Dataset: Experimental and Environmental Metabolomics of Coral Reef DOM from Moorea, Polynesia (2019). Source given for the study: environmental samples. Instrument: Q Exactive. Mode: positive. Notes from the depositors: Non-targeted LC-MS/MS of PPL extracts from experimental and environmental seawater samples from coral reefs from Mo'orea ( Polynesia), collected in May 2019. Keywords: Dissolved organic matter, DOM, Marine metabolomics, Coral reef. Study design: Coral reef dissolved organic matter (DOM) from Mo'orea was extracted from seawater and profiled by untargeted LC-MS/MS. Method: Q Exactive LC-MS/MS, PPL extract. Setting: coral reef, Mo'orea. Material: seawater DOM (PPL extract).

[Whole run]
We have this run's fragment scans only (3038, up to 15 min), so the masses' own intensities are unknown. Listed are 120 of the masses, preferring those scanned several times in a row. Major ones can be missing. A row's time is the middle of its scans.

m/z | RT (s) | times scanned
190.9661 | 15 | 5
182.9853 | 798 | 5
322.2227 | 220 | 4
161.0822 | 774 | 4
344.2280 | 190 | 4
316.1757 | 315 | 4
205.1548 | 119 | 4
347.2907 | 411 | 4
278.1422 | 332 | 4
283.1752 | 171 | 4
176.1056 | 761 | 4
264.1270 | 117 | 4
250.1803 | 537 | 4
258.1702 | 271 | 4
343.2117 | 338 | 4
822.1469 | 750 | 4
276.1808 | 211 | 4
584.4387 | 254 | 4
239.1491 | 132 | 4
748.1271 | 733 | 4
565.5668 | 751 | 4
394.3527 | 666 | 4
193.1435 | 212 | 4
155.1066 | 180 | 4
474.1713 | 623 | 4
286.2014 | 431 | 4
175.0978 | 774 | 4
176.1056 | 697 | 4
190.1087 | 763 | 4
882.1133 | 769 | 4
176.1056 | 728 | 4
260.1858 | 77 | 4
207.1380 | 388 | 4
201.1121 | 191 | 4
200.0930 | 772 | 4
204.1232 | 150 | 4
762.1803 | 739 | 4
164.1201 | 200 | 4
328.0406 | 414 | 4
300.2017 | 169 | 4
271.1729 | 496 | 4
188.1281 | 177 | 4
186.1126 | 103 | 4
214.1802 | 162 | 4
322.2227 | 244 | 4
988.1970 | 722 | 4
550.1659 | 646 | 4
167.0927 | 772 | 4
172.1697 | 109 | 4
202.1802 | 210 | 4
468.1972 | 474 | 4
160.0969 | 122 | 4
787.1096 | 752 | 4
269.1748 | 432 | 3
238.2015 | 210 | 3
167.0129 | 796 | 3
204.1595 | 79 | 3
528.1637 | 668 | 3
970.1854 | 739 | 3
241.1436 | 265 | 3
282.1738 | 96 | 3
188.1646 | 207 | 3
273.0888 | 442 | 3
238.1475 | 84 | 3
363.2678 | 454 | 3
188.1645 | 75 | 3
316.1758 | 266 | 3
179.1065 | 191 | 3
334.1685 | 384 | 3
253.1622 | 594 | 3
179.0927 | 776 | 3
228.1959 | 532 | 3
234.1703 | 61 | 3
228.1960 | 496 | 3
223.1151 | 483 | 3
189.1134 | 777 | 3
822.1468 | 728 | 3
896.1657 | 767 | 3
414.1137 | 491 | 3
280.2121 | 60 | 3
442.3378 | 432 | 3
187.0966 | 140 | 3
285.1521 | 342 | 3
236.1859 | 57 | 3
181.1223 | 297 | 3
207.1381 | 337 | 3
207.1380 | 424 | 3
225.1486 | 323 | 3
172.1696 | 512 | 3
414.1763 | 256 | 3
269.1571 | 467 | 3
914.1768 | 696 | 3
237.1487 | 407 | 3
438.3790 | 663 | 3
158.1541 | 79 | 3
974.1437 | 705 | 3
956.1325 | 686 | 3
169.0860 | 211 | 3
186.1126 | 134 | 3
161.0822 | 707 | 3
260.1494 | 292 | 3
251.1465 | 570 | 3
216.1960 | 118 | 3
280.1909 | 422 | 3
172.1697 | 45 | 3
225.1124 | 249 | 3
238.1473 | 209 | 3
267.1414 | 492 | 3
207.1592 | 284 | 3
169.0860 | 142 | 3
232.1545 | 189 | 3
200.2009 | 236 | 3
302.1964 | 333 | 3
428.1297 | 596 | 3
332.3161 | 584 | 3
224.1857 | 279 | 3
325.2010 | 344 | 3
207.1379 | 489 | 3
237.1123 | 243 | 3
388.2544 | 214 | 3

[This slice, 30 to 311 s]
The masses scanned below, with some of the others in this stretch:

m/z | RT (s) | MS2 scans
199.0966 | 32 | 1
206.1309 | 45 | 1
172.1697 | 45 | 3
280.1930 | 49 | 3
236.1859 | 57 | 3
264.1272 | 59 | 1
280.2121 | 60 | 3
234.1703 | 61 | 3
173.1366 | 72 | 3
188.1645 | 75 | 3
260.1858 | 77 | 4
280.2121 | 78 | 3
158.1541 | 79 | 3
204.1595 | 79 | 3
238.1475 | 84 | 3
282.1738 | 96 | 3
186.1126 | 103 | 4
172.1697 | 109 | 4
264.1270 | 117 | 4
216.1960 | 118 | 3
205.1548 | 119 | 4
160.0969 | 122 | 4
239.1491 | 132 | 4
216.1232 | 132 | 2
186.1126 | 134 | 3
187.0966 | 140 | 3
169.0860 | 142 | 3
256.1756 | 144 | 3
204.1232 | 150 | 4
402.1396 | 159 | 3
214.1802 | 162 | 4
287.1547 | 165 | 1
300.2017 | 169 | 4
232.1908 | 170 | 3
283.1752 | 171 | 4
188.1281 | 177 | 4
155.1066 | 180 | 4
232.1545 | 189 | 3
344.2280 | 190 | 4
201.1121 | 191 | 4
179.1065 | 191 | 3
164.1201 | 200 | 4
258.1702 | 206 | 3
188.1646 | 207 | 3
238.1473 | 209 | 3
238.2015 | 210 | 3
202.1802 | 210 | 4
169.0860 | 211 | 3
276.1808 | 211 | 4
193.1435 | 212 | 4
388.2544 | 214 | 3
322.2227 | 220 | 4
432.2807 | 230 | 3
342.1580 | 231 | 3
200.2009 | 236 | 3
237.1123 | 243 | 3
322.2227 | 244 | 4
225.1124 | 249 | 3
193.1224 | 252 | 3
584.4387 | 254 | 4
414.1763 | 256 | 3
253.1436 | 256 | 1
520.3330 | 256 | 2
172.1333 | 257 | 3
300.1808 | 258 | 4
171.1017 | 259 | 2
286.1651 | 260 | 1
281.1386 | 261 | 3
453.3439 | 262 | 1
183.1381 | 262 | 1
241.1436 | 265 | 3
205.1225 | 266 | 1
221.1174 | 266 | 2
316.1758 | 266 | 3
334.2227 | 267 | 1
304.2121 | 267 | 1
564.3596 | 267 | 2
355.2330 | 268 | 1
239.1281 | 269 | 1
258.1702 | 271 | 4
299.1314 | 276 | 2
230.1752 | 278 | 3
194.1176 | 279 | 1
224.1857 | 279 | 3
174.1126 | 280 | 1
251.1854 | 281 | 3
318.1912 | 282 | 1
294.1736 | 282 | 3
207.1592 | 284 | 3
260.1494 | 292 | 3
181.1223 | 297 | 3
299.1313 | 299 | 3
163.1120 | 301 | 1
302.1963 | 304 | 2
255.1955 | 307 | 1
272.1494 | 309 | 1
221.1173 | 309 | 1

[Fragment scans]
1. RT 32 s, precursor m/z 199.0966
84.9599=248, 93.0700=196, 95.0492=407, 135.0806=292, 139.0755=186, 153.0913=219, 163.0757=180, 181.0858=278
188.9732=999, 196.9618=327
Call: Composition C10H15O4+; not identified further.
Peaks: 181.0858 C10H13O3+ (H2O lost); 163.0757 C10H11O2+ (2 H2O lost); 153.0913 C9H13O2+ (CH2O2 lost); 139.0755 C8H11O2+ (C2H4O2 lost); 135.0806 C9H11O+ (CH2O2 + H2O lost); 95.0492 C6H7O+; 93.0700 C7H9+

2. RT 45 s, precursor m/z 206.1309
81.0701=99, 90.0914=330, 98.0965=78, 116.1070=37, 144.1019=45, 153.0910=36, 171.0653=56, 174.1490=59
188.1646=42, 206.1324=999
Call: Small ions: 153.0910 C9H13O2+, 116.1070 C6H14NO+, 98.0965 C6H12N+, 90.0914 C4H12NO+, 81.0701 C6H9+. No formula scored well. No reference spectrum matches.

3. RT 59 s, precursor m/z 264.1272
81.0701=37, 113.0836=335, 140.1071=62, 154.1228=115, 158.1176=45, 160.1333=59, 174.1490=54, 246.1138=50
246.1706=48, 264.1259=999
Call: Tentative formulas, best first: C11H22NO4S+, score 0.54. If right, neutral C11H21NO4S, [M+H]+. Under C11H22NO4S+: fragment formulas: 174.1490 C9H20NO2+, 160.1333 C8H18NO2+, 158.1176 C8H16NO2+, 154.1228 C9H16NO+, 140.1071 C8H14NO+, 81.0701 C6H9+. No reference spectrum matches.

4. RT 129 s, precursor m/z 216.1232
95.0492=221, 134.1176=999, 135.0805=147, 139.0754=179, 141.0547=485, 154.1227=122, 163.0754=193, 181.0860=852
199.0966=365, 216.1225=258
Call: Composition C10H18NO4+; not identified further.
Peaks: 216.1225 precursor; 199.0966 C10H15O4+ (NH3 lost); 181.0860 C10H13O3+ (H2O + NH3 lost); 163.0754 C10H11O2+ (2 H2O + NH3 lost); 154.1227 C9H16NO+ (CH2O3 lost); 141.0547 C7H9O3+ (C3H9NO lost); 139.0754 C8H11O2+ (C2H7NO2 lost); 135.0805 C9H11O+; 95.0492 C6H7O+

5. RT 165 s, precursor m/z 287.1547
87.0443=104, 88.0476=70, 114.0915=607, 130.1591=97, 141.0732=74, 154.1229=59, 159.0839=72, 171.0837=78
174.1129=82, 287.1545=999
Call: Small ions: 154.1229 C9H16NO+, 130.1591 C8H20N+, 114.0915 C6H12NO+, 87.0443 C4H7O2+. No formula scored well. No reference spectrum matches.

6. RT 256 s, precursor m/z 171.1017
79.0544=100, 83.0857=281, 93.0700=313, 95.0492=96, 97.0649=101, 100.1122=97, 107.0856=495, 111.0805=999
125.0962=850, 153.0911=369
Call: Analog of 3-phenyllactic acid (O=C(O)C(O)Cc1ccccc1); mass difference +4.0313, +H4. 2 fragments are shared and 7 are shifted. Ion C9H15O3+, neutral C9H14O3. Suggests four more hydrogens. The link is tentative.
Peaks: 153.0911 C9H13O2+ (H2O lost); 125.0962 C8H13O+ (CH2O2 lost); 111.0805 C7H11O+ (C2H4O2 lost); 107.0856 C8H11+ (CH2O2 + H2O lost); 93.0700 C7H9+ (C2H6O3 lost); 83.0857 C6H11+ (C3H4O3 lost); 79.0544 C6H7+ (C3H8O3 lost)

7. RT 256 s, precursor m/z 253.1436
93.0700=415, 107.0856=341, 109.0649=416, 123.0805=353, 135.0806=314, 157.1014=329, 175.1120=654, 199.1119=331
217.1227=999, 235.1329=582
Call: Composition C14H21O4+; not identified further.
Peaks: 235.1329 C14H19O3+ (H2O lost); 217.1227 C14H17O2+ (2 H2O lost); 199.1119 C14H15O+ (3 H2O lost); 175.1120 C12H15O+ (C2H6O3 lost); 157.1014 C12H13+; 135.0806 C9H11O+; 109.0649 C7H9O+; 107.0856 C8H11+; 93.0700 C7H9+

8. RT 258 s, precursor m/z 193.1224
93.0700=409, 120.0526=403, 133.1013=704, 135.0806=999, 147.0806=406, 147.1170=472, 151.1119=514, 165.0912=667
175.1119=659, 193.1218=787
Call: Composition C12H17O2+; not identified further.
Peaks: 193.1218 precursor; 175.1119 C12H15O+ (H2O lost); 165.0912 C10H13O2+ (C2H4 lost); 151.1119 C10H15O+ (C2H2O lost); 147.1170 C11H15+ (CH2O2 lost); 147.0806 C10H11O+ (C2H6O lost); 135.0806 C9H11O+ (C3H6O lost); 93.0700 C7H9+

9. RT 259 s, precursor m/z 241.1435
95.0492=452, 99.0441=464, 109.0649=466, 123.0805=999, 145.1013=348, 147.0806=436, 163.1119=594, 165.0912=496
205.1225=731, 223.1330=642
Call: Composition C13H21O4+; not identified further.
Peaks: 223.1330 C13H19O3+ (H2O lost); 205.1225 C13H17O2+ (2 H2O lost); 165.0912 C10H13O2+ (C3H8O2 lost); 163.1119 C11H15O+ (C2H6O3 lost); 147.0806 C10H11O+; 145.1013 C11H13+; 109.0649 C7H9O+; 99.0441 C5H7O2+; 95.0492 C6H7O+

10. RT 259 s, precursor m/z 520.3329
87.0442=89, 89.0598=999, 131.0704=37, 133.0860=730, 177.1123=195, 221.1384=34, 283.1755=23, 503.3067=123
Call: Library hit: undecaethylene glycol; C22H46O12; [M+NH4]+; OCCOCCOCCOCCOCCOCCOCCOCCOCCOCCOCCO.
Peaks: 503.3067 C22H47O12+ (NH3 lost); 221.1384 C10H21O5+ (*CCOCCOCCOCCOCCO); 177.1123 C8H17O4+ (*CCOCCOCCOCCO); 131.0704 C6H11O3+; 89.0598 C4H9O2+ (*CCOCCO); 87.0442 C4H7O2+

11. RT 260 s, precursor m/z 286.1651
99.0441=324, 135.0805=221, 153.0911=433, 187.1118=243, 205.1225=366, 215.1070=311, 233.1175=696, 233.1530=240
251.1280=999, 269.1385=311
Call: Ion C14H24NO5+, likely [M+NH4]+ of C14H20O5; structure open.
Peaks: 269.1385 C14H21O5+ (NH3 lost); 251.1280 C14H19O4+ (H2O + NH3 lost); 233.1175 C14H17O3+ (2 H2O + NH3 lost); 215.1070 C14H15O2+; 205.1225 C13H17O2+; 187.1118 C13H15O+; 153.0911 C9H13O2+; 135.0805 C9H11O+; 99.0441 C5H7O2+

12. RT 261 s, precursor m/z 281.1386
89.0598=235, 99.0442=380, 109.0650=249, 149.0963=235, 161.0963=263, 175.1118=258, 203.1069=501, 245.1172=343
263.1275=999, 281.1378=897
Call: Ion C15H21O5+, likely [M+H]+ of C15H20O5; structure open.
Peaks: 281.1378 precursor; 263.1275 C15H19O4+ (H2O lost); 245.1172 C15H17O3+ (2 H2O lost); 203.1069 C13H15O2+ (C2H6O3 lost); 175.1118 C12H15O+; 161.0963 C11H13O+; 149.0963 C10H13O+; 109.0650 C7H9O+; 99.0442 C5H7O2+; 89.0598 C4H9O2+

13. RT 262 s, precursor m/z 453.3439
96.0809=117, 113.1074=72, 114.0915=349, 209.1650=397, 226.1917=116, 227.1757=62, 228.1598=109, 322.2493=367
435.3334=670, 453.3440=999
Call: Composition C24H45N4O4+; not identified further.
Peaks: 453.3440 precursor; 435.3334 C24H43N4O3+ (H2O lost); 322.2493 C18H32N3O2+; 228.1598 C12H22NO3+; 227.1757 C12H23N2O2+; 226.1917 C12H24N3O+; 209.1650 C12H21N2O+; 114.0915 C6H12NO+; 113.1074 C6H13N2+; 96.0809 C6H10N+

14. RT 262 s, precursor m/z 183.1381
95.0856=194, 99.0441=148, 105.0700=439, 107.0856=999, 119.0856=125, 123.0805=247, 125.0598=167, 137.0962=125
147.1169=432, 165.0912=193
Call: Ion C11H19O2+, likely [M+H]+ of C11H18O2; structure open.
Peaks: 147.1169 C11H15+ (2 H2O lost); 137.0962 C9H13O+ (C2H6O lost); 125.0598 C7H9O2+ (C4H10 lost); 119.0856 C9H11+; 107.0856 C8H11+ (C3H8O2 lost); 105.0700 C8H9+; 99.0441 C5H7O2+ (C6H12 lost); 95.0856 C7H11+ (C4H8O2 lost)

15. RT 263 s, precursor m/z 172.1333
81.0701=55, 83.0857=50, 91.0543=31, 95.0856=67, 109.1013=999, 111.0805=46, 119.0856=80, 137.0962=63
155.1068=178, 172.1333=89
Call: Ion C9H18NO2+, likely [M+NH4]+ of C9H14O2; structure open.
Peaks: 172.1333 precursor; 155.1068 C9H15O2+ (NH3 lost); 137.0962 C9H13O+ (H2O + NH3 lost); 119.0856 C9H11+ (2 H2O + NH3 lost); 111.0805 C7H11O+ (C2H7NO lost); 109.1013 C8H13+ (CH5NO2 lost); 95.0856 C7H11+ (C2H7NO2 lost); 83.0857 C6H11+ (C3H7NO2 lost); 81.0701 C6H9+ (C3H9NO2 lost)

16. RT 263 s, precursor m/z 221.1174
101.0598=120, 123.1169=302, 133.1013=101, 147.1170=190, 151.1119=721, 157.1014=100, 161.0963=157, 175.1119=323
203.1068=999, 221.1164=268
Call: Composition C13H17O3+; not identified further.
Peaks: 221.1164 precursor; 203.1068 C13H15O2+ (H2O lost); 175.1119 C12H15O+ (CH2O2 lost); 161.0963 C11H13O+ (C2H4O2 lost); 157.1014 C12H13+ (CH2O2 + H2O lost); 151.1119 C10H15O+ (C3H2O2 lost); 147.1170 C11H15+ (C2H2O3 lost); 123.1169 C9H15+ (C4H2O3 lost); 101.0598 C5H9O2+

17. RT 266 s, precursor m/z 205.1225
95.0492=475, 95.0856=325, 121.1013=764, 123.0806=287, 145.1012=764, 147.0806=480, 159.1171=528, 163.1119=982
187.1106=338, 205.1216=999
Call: Composition C13H17O2+; not identified further.
Peaks: 205.1216 precursor; 163.1119 C11H15O+ (C2H2O lost); 159.1171 C12H15+ (CH2O2 lost); 147.0806 C10H11O+ (C3H6O lost); 145.1012 C11H13+ (C2H4O2 lost); 95.0856 C7H11+; 95.0492 C6H7O+

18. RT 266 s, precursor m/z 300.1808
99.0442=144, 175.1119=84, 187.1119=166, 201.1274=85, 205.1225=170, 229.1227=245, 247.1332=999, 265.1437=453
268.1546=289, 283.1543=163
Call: Composition C15H26NO5+; not identified further.
Peaks: 283.1543 C15H23O5+ (NH3 lost); 268.1546 C14H22NO4+ (CH4O lost); 265.1437 C15H21O4+ (H2O + NH3 lost); 247.1332 C15H19O3+ (2 H2O + NH3 lost); 229.1227 C15H17O2+; 205.1225 C13H17O2+; 201.1274 C14H17O+; 187.1119 C13H15O+; 175.1119 C12H15O+; 99.0442 C5H7O2+

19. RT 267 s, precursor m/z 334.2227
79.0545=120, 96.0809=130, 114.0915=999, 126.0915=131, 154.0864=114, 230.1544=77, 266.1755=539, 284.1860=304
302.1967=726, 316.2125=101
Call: Ion C16H32NO6+, likely [M+H]+ of C16H31NO6; structure open.
Peaks: 316.2125 C16H30NO5+ (H2O lost); 302.1967 C15H28NO5+ (CH4O lost); 284.1860 C15H26NO4+; 266.1755 C15H24NO3+; 230.1544 C15H20NO+; 154.0864 C8H12NO2+; 126.0915 C7H12NO+; 114.0915 C6H12NO+; 96.0809 C6H10N+; 79.0545 C6H7+

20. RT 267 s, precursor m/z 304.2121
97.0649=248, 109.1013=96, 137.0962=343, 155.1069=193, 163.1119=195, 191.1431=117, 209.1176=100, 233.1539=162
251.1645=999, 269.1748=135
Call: Ion C15H30NO5+, likely [M+NH4]+ of C15H26O5; structure open.
Peaks: 269.1748 C15H25O4+ (H2O + NH3 lost); 251.1645 C15H23O3+ (2 H2O + NH3 lost); 233.1539 C15H21O2+; 209.1176 C12H17O3+; 191.1431 C13H19O+; 163.1119 C11H15O+; 155.1069 C9H15O2+; 137.0962 C9H13O+; 109.1013 C8H13+; 97.0649 C6H9O+

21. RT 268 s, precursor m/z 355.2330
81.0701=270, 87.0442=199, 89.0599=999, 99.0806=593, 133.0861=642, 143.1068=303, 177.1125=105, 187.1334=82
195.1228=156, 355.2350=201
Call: Ion C16H35O8+, likely [M+H]+ of C16H34O8; structure open.
Peaks: 355.2350 precursor; 195.1228 C8H19O5+; 187.1334 C10H19O3+; 177.1125 C8H17O4+; 143.1068 C8H15O2+; 99.0806 C6H11O+; 89.0599 C4H9O2+; 87.0442 C4H7O2+; 81.0701 C6H9+

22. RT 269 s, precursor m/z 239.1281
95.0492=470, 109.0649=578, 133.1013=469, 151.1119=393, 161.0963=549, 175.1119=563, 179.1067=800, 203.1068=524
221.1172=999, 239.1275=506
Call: Composition C13H19O4+; not identified further.
Peaks: 239.1275 precursor; 221.1172 C13H17O3+ (H2O lost); 203.1068 C13H15O2+ (2 H2O lost); 179.1067 C11H15O2+ (C2H4O2 lost); 175.1119 C12H15O+ (CH2O2 + H2O lost); 161.0963 C11H13O+ (C2H6O3 lost); 151.1119 C10H15O+ (C3H4O3 lost); 109.0649 C7H9O+; 95.0492 C6H7O+

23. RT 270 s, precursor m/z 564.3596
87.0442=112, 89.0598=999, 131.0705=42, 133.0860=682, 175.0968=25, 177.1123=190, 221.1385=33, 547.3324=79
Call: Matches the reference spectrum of dodecaethylene glycol. Formula C24H50O13, ion [M+NH4]+, structure OCCOCCOCCOCCOCCOCCOCCOCCOCCOCCOCCOCCO.
Peaks: 547.3324 C24H51O13+ (NH3 lost); 221.1385 C10H21O5+ (*CCOCCOCCOCCOCCO); 177.1123 C8H17O4+ (*CCOCCOCCOCCO); 175.0968 C8H15O4+; 131.0705 C6H11O3+; 89.0598 C4H9O2+ (*CCOCCO); 87.0442 C4H7O2+

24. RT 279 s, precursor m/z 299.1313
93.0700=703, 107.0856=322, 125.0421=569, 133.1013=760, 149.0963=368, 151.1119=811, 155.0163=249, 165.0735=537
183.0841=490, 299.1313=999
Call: Composition C15H23O4S+; not identified further.
Peaks: 299.1313 precursor; 183.0841 C10H15OS+; 165.0735 C10H13S+; 155.0163 C7H7O2S+; 151.1119 C10H15O+; 149.0963 C10H13O+; 125.0421 C7H9S+; 107.0856 C8H11+; 93.0700 C7H9+

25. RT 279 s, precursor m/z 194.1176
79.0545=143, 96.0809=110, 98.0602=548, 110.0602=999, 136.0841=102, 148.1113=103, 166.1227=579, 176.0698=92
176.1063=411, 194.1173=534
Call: Composition C11H16NO2+; not identified further.
Peaks: 194.1173 precursor; 176.1063 C11H14NO+ (H2O lost); 166.1227 C10H16NO+ (CO lost); 148.1113 C10H14N+ (CH2O2 lost); 110.0602 C6H8NO+ (C5H8O lost); 98.0602 C5H8NO+ (C6H8O lost); 96.0809 C6H10N+ (C5H6O2 lost); 79.0545 C6H7+

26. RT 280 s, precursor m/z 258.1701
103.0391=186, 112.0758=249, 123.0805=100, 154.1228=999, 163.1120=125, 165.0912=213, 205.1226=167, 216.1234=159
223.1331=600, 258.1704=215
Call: Composition C13H24NO4+; not identified further.
Peaks: 258.1704 precursor; 223.1331 C13H19O3+ (H2O + NH3 lost); 216.1234 C10H18NO4+ (C3H6 lost); 205.1226 C13H17O2+ (2 H2O + NH3 lost); 165.0912 C10H13O2+; 163.1120 C11H15O+; 154.1228 C9H16NO+; 103.0391 C4H7O3+

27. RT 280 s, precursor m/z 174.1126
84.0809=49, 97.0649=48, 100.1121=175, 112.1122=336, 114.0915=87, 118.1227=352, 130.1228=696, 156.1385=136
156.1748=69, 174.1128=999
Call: Composition C8H16NO3+; not identified further. May be an in-source fragment.
Peaks: 174.1128 precursor; 130.1228 C7H16NO+ (CO2 lost); 118.1227 C6H16NO+ (C2O2 lost); 114.0915 C6H12NO+ (C2H4O2 lost); 112.1122 C7H14N+ (CH2O3 lost); 100.1121 C6H14N+ (C2H2O3 lost); 97.0649 C6H9O+ (C2H7NO2 lost); 84.0809 C5H10N+ (C3H6O3 lost)

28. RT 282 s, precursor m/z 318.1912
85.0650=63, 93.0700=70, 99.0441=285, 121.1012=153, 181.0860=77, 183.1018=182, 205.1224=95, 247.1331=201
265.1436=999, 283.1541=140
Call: Ion C15H28NO6+, likely [M+NH4]+ of C15H24O6; structure open.
Peaks: 283.1541 C15H23O5+ (H2O + NH3 lost); 265.1436 C15H21O4+ (2 H2O + NH3 lost); 247.1331 C15H19O3+; 205.1224 C13H17O2+; 183.1018 C10H15O3+; 99.0441 C5H7O2+; 93.0700 C7H9+; 85.0650 C5H9O+

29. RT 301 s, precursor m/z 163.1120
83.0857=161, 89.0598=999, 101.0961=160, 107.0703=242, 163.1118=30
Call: Ion formula probably C11H15O+. This scan alone may not settle the call. Much of the strong signal is not assigned to this ion.

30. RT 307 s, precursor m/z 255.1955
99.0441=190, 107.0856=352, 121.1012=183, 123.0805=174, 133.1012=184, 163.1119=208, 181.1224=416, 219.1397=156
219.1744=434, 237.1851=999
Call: Ion C15H27O3+, likely [M+H]+ of C15H26O3; structure open.
Peaks: 237.1851 C15H25O2+ (H2O lost); 219.1744 C15H23O+ (2 H2O lost); 181.1224 C11H17O2+ (C4H10O lost); 107.0856 C8H11+; 99.0441 C5H7O2+

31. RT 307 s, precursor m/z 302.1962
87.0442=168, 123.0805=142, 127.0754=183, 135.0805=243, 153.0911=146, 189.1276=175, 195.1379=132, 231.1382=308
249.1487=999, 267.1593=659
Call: Composition C15H28NO5+; not identified further.
Peaks: 267.1593 C15H23O4+ (H2O + NH3 lost); 249.1487 C15H21O3+ (2 H2O + NH3 lost); 231.1382 C15H19O2+; 195.1379 C12H19O2+; 189.1276 C13H17O+; 153.0911 C9H13O2+; 135.0805 C9H11O+; 127.0754 C7H11O2+; 87.0442 C4H7O2+

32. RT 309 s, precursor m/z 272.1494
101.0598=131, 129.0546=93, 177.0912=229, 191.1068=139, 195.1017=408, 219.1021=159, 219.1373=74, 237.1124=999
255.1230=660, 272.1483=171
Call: Ion C13H22NO5+, likely [M+NH4]+ of C13H18O5; structure open.
Peaks: 272.1483 precursor; 255.1230 C13H19O5+ (NH3 lost); 237.1124 C13H17O4+ (H2O + NH3 lost); 219.1021 C13H15O3+ (2 H2O + NH3 lost); 195.1017 C11H15O3+ (C2H7NO2 lost); 191.1068 C12H15O2+; 177.0912 C11H13O2+; 129.0546 C6H9O3+; 101.0598 C5H9O2+

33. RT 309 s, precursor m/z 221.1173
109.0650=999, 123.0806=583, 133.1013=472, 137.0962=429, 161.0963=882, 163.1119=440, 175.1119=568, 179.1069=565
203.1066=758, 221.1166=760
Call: Composition C13H17O3+; not identified further.
Peaks: 221.1166 precursor; 203.1066 C13H15O2+ (H2O lost); 179.1069 C11H15O2+ (C2H2O lost); 175.1119 C12H15O+ (CH2O2 lost); 163.1119 C11H15O+ (C2H2O2 lost); 161.0963 C11H13O+ (C2H4O2 lost); 137.0962 C9H13O+ (C4H4O2 lost); 109.0650 C7H9O+

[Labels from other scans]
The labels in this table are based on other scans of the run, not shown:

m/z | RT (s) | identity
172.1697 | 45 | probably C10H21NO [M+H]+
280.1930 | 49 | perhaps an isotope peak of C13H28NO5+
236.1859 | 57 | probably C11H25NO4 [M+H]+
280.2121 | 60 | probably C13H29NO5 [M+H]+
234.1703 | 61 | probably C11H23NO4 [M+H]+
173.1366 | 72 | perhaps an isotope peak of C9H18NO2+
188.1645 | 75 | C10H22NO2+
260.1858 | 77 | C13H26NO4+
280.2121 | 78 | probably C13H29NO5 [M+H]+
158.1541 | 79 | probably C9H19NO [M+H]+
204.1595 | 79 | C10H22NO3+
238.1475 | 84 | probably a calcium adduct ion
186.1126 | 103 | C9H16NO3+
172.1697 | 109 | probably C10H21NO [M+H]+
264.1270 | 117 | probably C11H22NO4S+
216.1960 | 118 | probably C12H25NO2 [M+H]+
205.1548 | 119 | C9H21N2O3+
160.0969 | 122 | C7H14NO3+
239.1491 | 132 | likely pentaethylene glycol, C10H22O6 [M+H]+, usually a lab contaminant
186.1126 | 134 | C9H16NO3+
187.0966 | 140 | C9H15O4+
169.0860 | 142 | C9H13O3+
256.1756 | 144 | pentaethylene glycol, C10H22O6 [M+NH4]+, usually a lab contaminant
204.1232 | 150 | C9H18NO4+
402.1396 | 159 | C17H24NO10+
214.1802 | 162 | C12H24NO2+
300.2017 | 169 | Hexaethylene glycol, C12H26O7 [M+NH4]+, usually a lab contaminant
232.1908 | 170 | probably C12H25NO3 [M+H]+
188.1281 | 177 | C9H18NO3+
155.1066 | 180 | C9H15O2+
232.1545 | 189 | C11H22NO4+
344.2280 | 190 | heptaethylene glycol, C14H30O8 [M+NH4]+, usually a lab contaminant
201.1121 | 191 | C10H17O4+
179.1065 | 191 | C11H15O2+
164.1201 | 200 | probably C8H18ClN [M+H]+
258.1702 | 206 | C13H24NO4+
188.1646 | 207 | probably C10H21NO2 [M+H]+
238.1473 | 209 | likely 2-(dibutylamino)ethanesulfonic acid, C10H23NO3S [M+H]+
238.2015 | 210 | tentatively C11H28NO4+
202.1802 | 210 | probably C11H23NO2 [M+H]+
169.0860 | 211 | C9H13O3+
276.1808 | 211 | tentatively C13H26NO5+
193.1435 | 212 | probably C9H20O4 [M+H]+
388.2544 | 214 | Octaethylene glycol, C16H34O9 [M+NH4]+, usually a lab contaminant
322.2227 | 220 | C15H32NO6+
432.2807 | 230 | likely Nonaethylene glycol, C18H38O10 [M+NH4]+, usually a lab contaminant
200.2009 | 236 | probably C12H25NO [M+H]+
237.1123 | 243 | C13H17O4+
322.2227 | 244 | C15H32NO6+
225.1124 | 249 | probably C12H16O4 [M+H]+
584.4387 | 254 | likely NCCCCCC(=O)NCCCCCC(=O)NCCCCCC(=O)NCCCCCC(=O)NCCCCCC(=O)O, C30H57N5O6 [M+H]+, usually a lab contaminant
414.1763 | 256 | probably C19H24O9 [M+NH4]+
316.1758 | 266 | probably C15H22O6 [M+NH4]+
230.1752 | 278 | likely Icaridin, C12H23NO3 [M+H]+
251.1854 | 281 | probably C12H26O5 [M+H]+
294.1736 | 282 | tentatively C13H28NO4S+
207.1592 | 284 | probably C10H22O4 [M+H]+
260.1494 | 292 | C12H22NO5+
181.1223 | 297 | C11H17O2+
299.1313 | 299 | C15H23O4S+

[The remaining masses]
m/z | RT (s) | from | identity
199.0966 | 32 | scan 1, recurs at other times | C10H15O4+ (perhaps background, or a peak's tail)
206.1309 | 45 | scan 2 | unassigned
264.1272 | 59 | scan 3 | unassigned
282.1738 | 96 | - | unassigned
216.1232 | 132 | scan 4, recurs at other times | C10H18NO4+ (perhaps background, or a peak's tail)
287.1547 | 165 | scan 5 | unassigned
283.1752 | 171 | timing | probably [M+H]+ of the molecule that gives 300.2017 (Hexaethylene glycol), usually a lab contaminant
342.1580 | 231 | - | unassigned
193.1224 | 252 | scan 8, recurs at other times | C12H17O2+ (perhaps background, or a peak's tail)
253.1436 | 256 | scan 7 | C14H21O4+
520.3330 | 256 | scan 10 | putatively undecaethylene glycol, C22H46O12 [M+NH4]+, usually a lab contaminant
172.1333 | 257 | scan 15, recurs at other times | probably C9H14O2 [M+NH4]+ (perhaps background, or a peak's tail)
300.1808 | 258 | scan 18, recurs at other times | C15H26NO5+ (perhaps background, or a peak's tail)
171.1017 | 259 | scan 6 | C9H15O3+
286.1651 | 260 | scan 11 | probably C14H20O5 [M+NH4]+
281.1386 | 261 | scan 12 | probably C15H20O5 [M+H]+
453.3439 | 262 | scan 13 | C24H45N4O4+
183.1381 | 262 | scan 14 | probably C11H18O2 [M+H]+
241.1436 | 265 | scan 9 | C13H21O4+
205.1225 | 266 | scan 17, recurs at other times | C13H17O2+ (perhaps background, or a peak's tail)
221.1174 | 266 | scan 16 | C13H17O3+
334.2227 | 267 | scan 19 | probably C16H31NO6 [M+H]+
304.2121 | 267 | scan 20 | probably C15H26O5 [M+NH4]+
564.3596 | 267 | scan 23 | putatively dodecaethylene glycol, C24H50O13 [M+NH4]+, usually a lab contaminant
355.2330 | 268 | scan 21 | probably C16H34O8 [M+H]+
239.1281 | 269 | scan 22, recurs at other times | C13H19O4+ (perhaps background, or a peak's tail)
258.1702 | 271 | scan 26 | C13H24NO4+
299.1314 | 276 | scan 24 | C15H23O4S+
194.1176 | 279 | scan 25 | C11H16NO2+
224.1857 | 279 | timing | probably [M+NH4]+ of the molecule that gives 207.1592 (C10H22O4)
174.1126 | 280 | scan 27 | C8H16NO3+
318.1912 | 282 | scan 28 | probably C15H24O6 [M+NH4]+
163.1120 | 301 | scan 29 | tentatively C11H15O+ (the spectrum may be mixed)
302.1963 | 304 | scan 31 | C15H28NO5+
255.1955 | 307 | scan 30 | probably C15H26O3 [M+H]+
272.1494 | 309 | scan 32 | probably C13H18O5 [M+NH4]+
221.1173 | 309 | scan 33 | C13H17O3+

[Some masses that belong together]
- At 169 s, 2 masses probably come from one molecule, Hexaethylene glycol (C12H26O7), usually a lab contaminant: 300.2017 [M+NH4]+ and 283.1752 [M+H]+.
- At 284 s, 2 masses probably come from one molecule, C10H22O4: 207.1592 [M+H]+ and 224.1857 [M+NH4]+.